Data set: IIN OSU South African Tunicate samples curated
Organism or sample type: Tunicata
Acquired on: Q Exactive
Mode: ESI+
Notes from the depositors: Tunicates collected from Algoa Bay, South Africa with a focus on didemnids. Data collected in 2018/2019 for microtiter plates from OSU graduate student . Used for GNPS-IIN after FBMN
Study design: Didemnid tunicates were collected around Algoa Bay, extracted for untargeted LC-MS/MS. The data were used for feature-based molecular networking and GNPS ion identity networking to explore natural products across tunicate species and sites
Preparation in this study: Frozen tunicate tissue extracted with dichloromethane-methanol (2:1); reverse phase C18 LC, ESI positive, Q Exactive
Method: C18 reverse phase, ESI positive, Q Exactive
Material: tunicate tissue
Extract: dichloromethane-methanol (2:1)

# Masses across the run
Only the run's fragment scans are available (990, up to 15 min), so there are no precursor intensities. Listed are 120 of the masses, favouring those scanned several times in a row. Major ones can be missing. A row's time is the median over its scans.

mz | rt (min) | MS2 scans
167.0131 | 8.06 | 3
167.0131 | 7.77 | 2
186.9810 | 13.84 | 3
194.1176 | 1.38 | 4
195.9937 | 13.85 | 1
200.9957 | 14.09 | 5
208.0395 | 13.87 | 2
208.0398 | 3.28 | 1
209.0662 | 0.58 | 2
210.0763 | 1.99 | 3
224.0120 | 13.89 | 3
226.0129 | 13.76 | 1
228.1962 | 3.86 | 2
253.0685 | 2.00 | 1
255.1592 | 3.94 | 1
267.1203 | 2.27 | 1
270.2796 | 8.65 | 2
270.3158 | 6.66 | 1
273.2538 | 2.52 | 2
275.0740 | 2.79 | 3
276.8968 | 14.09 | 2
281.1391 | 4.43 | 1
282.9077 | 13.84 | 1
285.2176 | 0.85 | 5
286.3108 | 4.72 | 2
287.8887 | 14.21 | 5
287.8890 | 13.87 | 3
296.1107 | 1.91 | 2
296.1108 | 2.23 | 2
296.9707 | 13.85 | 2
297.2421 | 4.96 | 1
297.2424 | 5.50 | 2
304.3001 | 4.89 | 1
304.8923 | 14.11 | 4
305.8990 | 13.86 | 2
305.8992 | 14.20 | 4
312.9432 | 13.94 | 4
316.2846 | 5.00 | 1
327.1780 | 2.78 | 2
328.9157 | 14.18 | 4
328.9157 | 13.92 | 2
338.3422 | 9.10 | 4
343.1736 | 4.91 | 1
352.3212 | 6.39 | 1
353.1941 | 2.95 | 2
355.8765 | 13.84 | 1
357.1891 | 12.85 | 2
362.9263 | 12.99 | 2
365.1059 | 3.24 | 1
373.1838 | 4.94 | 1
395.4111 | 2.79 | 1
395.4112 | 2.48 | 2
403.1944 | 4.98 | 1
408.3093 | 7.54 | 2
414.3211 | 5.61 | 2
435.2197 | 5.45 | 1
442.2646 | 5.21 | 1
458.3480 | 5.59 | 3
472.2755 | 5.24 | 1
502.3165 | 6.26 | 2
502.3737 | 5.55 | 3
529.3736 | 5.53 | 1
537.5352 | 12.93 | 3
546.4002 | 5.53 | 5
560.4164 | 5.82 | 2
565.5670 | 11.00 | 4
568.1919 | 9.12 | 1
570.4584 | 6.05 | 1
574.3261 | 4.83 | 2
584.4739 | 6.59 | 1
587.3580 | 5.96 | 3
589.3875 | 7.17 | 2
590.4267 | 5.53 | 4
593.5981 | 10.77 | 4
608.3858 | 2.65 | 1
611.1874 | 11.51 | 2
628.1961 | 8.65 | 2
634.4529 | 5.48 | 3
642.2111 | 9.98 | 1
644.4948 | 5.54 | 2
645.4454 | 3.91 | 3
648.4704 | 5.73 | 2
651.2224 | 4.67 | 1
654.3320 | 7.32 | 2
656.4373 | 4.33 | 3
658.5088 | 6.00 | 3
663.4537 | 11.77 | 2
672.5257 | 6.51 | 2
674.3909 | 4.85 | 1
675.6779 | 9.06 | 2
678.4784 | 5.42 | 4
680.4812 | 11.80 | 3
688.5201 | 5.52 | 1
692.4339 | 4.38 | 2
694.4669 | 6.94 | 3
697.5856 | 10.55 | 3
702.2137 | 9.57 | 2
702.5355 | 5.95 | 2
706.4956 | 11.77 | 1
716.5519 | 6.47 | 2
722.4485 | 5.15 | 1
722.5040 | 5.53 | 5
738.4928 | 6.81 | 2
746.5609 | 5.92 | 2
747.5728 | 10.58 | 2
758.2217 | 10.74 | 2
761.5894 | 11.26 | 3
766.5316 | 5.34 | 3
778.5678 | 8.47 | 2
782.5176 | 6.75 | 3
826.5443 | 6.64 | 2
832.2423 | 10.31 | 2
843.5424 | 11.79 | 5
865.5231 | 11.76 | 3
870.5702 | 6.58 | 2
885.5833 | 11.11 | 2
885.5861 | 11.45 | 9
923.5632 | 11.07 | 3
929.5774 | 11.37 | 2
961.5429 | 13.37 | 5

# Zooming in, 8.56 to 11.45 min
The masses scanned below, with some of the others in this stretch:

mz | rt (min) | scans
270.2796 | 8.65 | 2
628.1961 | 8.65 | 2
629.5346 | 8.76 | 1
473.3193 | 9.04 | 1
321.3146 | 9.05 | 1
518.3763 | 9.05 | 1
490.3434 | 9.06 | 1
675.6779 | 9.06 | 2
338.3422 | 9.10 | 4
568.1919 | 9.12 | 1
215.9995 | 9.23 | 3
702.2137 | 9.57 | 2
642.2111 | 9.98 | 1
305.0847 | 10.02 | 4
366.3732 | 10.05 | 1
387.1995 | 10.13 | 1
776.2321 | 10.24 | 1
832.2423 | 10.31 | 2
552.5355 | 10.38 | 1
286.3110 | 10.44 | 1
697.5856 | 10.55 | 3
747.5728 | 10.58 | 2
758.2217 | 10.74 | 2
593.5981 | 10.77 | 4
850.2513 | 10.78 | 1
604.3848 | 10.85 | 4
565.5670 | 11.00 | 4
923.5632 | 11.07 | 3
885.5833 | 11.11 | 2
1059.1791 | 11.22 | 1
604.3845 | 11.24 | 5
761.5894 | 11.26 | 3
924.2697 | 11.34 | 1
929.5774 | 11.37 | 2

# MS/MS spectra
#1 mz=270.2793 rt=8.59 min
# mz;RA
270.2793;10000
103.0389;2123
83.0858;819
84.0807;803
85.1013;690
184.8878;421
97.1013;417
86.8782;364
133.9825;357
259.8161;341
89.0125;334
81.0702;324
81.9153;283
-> Assigned ions: 97.1013 C7H13+, 85.1013 C6H13+, 84.0807 C5H10N+, 83.0858 C6H11+. Tentative composition C17H36NO+.

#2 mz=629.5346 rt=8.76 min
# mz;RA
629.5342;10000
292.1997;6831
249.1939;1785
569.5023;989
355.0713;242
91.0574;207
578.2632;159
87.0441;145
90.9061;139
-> Tentative composition C36H70N4NaO3+. Confidence 0.56.

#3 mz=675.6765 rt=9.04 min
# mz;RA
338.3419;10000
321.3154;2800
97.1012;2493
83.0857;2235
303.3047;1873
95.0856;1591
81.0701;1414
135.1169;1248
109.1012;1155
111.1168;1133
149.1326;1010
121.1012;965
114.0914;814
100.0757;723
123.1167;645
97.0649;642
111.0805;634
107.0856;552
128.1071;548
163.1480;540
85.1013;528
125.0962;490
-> The ion is C44H87N2O2+. Confidence 0.99. Class: Fatty Acyls.

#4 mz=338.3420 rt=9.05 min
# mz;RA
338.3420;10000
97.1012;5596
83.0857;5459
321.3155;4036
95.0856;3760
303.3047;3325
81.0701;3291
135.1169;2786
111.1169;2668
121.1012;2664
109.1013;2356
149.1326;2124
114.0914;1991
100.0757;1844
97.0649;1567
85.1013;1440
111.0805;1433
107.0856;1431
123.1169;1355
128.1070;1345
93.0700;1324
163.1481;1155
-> The ion is C22H44NO+. Confidence 1.00. Class: Fatty Acyls. Possibly formed in the source.

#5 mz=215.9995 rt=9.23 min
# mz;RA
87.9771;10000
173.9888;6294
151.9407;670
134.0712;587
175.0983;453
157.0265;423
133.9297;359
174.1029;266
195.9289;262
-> Neutral losses: C2H2O to 173.9888.

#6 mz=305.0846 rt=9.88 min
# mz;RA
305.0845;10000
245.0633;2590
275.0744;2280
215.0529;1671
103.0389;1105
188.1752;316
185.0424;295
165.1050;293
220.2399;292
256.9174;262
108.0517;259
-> Tentative composition C10H18NaO9+. Confidence 0.62.

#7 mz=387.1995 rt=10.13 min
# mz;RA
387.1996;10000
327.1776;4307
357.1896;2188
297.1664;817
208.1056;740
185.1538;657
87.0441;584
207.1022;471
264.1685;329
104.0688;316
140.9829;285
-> Tentative composition C17H32NaO8+. Confidence 0.70.

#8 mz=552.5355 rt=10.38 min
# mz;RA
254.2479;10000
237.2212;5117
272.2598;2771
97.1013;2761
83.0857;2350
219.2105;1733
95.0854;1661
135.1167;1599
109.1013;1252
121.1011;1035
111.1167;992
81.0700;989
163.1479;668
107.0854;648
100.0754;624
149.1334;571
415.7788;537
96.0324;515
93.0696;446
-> Tentative composition C35H70NO3+. Confidence 0.83.

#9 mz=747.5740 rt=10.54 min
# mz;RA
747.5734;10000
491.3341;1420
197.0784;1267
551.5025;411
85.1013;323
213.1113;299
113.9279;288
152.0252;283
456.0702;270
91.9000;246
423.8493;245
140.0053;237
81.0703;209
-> Tentative formulas, best first: C43H80NaO8+, score 0.22. Fragments with one fitting formula: 85.1013 C6H13+, 81.0703 C6H9+.

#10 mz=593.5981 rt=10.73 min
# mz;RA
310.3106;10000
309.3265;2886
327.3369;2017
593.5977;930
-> [M+H]+ of C38H76N2O2; probably CCCCCCCCCCCCCCCCCC(=O)NCCNC(=O)CCCCCCCCCCCCCCCCC or a near isomer. Confidence 0.75.

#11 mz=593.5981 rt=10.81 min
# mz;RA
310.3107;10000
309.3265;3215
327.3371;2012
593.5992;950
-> Peaks explained: 310.3107 C20H40NO+, 309.3265 C20H41N2+. [M+H]+ of C38H76N2O2; probably CCCCCCCCCCCCCCCCCC(=O)NCCNC(=O)CCCCCCCCCCCCCCCCC or a near isomer. Confidence 0.75. Class: Fatty Acyls.

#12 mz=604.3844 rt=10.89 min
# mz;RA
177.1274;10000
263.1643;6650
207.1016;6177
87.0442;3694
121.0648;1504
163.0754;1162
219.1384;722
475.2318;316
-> Likely Cc1cc(CCC(=O)OCCOCCOCCOC(=O)CCc2cc(C)c(O)c(C(C)(C)C)c2)cc(C(C)(C)C)c1O (C34H50O8, [M+NH4]+). Confidence 0.85. Class: Benzene and substituted derivatives.
Chance of each structure for C34H50O8 [M+NH4]+:
  Cc1cc(CCC(=O)OCCOCCOCCOC(=O)CCc2cc(C)c(O)c(C(C)(C)C)c2)cc(C(C)(C)C)c1O (0.85)
  not listed (0.15)

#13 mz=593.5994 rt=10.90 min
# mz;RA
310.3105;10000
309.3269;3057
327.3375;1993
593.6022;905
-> Assigned ions: 327.3375 C20H43N2O+, 310.3105 C20H40NO+, 309.3269 C20H41N2+. [M+H]+ of C38H76N2O2; probably CCCCCCCCCCCCCCCCCC(=O)NCCNC(=O)CCCCCCCCCCCCCCCCC or a near isomer. Confidence 0.75. Class: Fatty Acyls.

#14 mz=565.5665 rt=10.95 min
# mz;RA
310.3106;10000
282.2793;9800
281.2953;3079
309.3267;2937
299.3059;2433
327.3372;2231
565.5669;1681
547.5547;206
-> Assigned product ions: 310.3106 C20H40NO+, 282.2793 C18H36NO+. [M+H]+ of C36H72N2O2; probably N-[2-(hexadecanoylamino)ethyl]octadecanamide, CCCCCCCCCCCCCCCCCC(=O)NCCNC(=O)CCCCCCCCCCCCCCC or a near isomer. Confidence 0.73. Class: Fatty Acyls.

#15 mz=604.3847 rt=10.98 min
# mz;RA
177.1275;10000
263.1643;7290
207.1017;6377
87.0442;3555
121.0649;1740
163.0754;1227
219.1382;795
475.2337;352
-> Likely Cc1cc(CCC(=O)OCCOCCOCCOC(=O)CCc2cc(C)c(O)c(C(C)(C)C)c2)cc(C(C)(C)C)c1O (C34H50O8, [M+NH4]+). Confidence 0.85. Class: Benzene and substituted derivatives.
Chance of each structure for C34H50O8 [M+NH4]+:
  Cc1cc(CCC(=O)OCCOCCOCCOC(=O)CCc2cc(C)c(O)c(C(C)(C)C)c2)cc(C(C)(C)C)c1O (0.85)
  not listed (0.15)

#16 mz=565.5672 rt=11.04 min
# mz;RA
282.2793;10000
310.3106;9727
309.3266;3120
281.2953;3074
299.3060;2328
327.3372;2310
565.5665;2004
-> Fragment formulas: 310.3106 C20H40NO+, 309.3266 C20H41N2+, 282.2793 C18H36NO+. [M+H]+ of C36H72N2O2; probably N-[2-(hexadecanoylamino)ethyl]octadecanamide, CCCCCCCCCCCCCCCCCC(=O)NCCNC(=O)CCCCCCCCCCCCCCC or a near isomer. Confidence 0.73. Class: Fatty Acyls.

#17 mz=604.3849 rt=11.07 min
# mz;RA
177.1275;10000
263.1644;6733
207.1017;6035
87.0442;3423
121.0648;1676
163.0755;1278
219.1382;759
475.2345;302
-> Peaks explained: 263.1644 C16H23O3+, 207.1017 C12H15O3+, 177.1275 C12H17O+. Likely Cc1cc(CCC(=O)OCCOCCOCCOC(=O)CCc2cc(C)c(O)c(C(C)(C)C)c2)cc(C(C)(C)C)c1O (C34H50O8, [M+NH4]+). Confidence 0.85.
Chance of each structure for C34H50O8 [M+NH4]+:
  Cc1cc(CCC(=O)OCCOCCOCCOC(=O)CCc2cc(C)c(O)c(C(C)(C)C)c2)cc(C(C)(C)C)c1O (0.85)
  not listed (0.15)

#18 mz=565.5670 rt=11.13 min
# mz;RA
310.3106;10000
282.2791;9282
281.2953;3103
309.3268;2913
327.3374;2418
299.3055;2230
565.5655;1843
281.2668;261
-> Fragments: 327.3374 C20H43N2O+, 310.3106 C20H40NO+, 309.3268 C20H41N2+, 299.3055 C18H39N2O+, 282.2791 C18H36NO+, 281.2953 C18H37N2+. [M+H]+ of C36H72N2O2; probably N-[2-(hexadecanoylamino)ethyl]octadecanamide, CCCCCCCCCCCCCCCCCC(=O)NCCNC(=O)CCCCCCCCCCCCCCC or a near isomer. Confidence 0.73. Class: Fatty Acyls.

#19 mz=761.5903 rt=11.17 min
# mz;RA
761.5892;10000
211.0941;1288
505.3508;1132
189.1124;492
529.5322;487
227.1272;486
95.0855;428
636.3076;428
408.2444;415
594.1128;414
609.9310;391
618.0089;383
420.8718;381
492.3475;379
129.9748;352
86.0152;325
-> Tentative composition C44H82NaO8+.

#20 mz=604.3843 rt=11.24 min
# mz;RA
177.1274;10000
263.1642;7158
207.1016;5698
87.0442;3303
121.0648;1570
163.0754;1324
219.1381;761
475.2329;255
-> Fragments: 263.1642 C16H23O3+, 207.1016 C12H15O3+, 177.1274 C12H17O+, 87.0442 C4H7O2+. Likely Cc1cc(CCC(=O)OCCOCCOCCOC(=O)CCc2cc(C)c(O)c(C(C)(C)C)c2)cc(C(C)(C)C)c1O (C34H50O8, [M+NH4]+). Confidence 0.85. Class: Benzene and substituted derivatives.
Chance of each structure for C34H50O8 [M+NH4]+:
  Cc1cc(CCC(=O)OCCOCCOCCOC(=O)CCc2cc(C)c(O)c(C(C)(C)C)c2)cc(C(C)(C)C)c1O (0.85)
  not listed (0.15)

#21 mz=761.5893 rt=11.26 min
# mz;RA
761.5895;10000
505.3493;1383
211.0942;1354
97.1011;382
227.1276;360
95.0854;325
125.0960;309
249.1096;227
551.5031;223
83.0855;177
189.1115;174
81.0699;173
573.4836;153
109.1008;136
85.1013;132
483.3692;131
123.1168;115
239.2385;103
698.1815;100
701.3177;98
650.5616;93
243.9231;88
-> Tentative composition C44H82NaO8+.

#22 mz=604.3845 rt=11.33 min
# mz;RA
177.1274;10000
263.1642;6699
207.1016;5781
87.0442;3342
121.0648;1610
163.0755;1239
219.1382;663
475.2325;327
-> Likely Cc1cc(CCC(=O)OCCOCCOCCOC(=O)CCc2cc(C)c(O)c(C(C)(C)C)c2)cc(C(C)(C)C)c1O (C34H50O8, [M+NH4]+). Confidence 0.85.
Chance of each structure for C34H50O8 [M+NH4]+:
  Cc1cc(CCC(=O)OCCOCCOCCOC(=O)CCc2cc(C)c(O)c(C(C)(C)C)c2)cc(C(C)(C)C)c1O (0.85)
  not listed (0.15)

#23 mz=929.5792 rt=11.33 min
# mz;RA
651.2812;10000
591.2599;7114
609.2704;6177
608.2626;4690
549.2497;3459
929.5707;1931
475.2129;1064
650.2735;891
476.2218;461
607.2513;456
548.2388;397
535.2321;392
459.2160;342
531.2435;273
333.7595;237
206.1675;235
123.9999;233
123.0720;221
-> C57H77N4O7+; most likely C57H76N4O7 as [M+H]+. No structure assigned. Confidence 0.76.

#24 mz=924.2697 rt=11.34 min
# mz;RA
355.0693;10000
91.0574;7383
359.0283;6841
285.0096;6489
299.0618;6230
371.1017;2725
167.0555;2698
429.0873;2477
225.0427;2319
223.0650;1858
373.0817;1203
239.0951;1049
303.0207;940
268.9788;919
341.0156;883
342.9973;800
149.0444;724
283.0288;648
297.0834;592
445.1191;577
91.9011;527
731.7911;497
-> Likely siloxane background ion. Confidence 0.95.

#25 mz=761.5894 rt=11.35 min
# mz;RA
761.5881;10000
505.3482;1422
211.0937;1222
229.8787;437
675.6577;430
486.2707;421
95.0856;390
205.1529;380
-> Tentative composition C44H82NaO8+. Confidence 0.68.

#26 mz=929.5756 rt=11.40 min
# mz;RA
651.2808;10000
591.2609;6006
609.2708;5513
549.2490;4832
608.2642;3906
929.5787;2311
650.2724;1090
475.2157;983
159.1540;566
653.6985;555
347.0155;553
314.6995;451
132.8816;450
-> C57H77N4O7+; most likely C57H76N4O7 as [M+H]+. No structure assigned. A better scan would help confirm this. Confidence 0.71.

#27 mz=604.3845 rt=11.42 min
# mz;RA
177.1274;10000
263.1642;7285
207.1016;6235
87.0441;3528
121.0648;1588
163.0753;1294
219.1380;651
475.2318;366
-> Likely Cc1cc(CCC(=O)OCCOCCOCCOC(=O)CCc2cc(C)c(O)c(C(C)(C)C)c2)cc(C(C)(C)C)c1O (C34H50O8, [M+NH4]+). Confidence 0.85. Class: Benzene and substituted derivatives.
Chance of each structure for C34H50O8 [M+NH4]+:
  Cc1cc(CCC(=O)OCCOCCOCCOC(=O)CCc2cc(C)c(O)c(C(C)(C)C)c2)cc(C(C)(C)C)c1O (0.85)
  not listed (0.15)

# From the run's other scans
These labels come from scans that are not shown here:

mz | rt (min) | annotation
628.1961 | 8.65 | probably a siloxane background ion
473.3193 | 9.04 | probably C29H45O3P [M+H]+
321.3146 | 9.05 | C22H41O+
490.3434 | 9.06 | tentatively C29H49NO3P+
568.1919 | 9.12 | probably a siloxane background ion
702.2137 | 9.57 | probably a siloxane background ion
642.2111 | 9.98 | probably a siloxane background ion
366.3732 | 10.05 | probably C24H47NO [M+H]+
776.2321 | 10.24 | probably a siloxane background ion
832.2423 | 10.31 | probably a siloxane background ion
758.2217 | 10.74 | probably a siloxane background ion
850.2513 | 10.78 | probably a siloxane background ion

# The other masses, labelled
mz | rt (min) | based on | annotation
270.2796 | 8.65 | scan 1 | tentatively C17H36NO+
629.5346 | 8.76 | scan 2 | tentatively C36H70N4NaO3+
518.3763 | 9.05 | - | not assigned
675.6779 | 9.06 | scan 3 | C44H87N2O2+
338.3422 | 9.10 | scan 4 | C22H44NO+
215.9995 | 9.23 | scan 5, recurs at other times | not assigned (perhaps background, or a peak's tail)
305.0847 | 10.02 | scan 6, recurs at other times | tentatively C10H18NaO9+ (perhaps background, or a peak's tail)
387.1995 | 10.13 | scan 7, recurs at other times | tentatively C17H32NaO8+ (perhaps background, or a peak's tail)
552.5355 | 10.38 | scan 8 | tentatively C35H70NO3+
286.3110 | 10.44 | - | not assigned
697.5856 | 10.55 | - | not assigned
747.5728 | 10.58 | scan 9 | not assigned
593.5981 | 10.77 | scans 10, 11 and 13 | likely CCCCCCCCCCCCCCCCCC(=O)NCCNC(=O)CCCCCCCCCCCCCCCCC or an isomer, C38H76N2O2 [M+H]+, usually a lab contaminant
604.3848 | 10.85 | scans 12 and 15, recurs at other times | likely Cc1cc(CCC(=O)OCCOCCOCCOC(=O)CCc2cc(C)c(O)c(C(C)(C)C)c2)cc(C(C)(C)C)c1O, C34H50O8 [M+NH4]+, usually a lab contaminant (perhaps background, or a peak's tail)
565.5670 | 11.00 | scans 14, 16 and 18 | likely N-[2-(hexadecanoylamino)ethyl]octadecanamide or an isomer, C36H72N2O2 [M+H]+, usually a lab contaminant
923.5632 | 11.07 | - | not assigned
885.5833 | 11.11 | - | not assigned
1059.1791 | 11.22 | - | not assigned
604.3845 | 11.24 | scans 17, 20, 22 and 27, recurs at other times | likely Cc1cc(CCC(=O)OCCOCCOCCOC(=O)CCc2cc(C)c(O)c(C(C)(C)C)c2)cc(C(C)(C)C)c1O, C34H50O8 [M+NH4]+, usually a lab contaminant (perhaps background, or a peak's tail)
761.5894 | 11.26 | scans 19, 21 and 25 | tentatively C44H82NaO8+
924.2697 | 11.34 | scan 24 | probably a siloxane background ion
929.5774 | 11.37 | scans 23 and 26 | probably C57H76N4O7 [M+H]+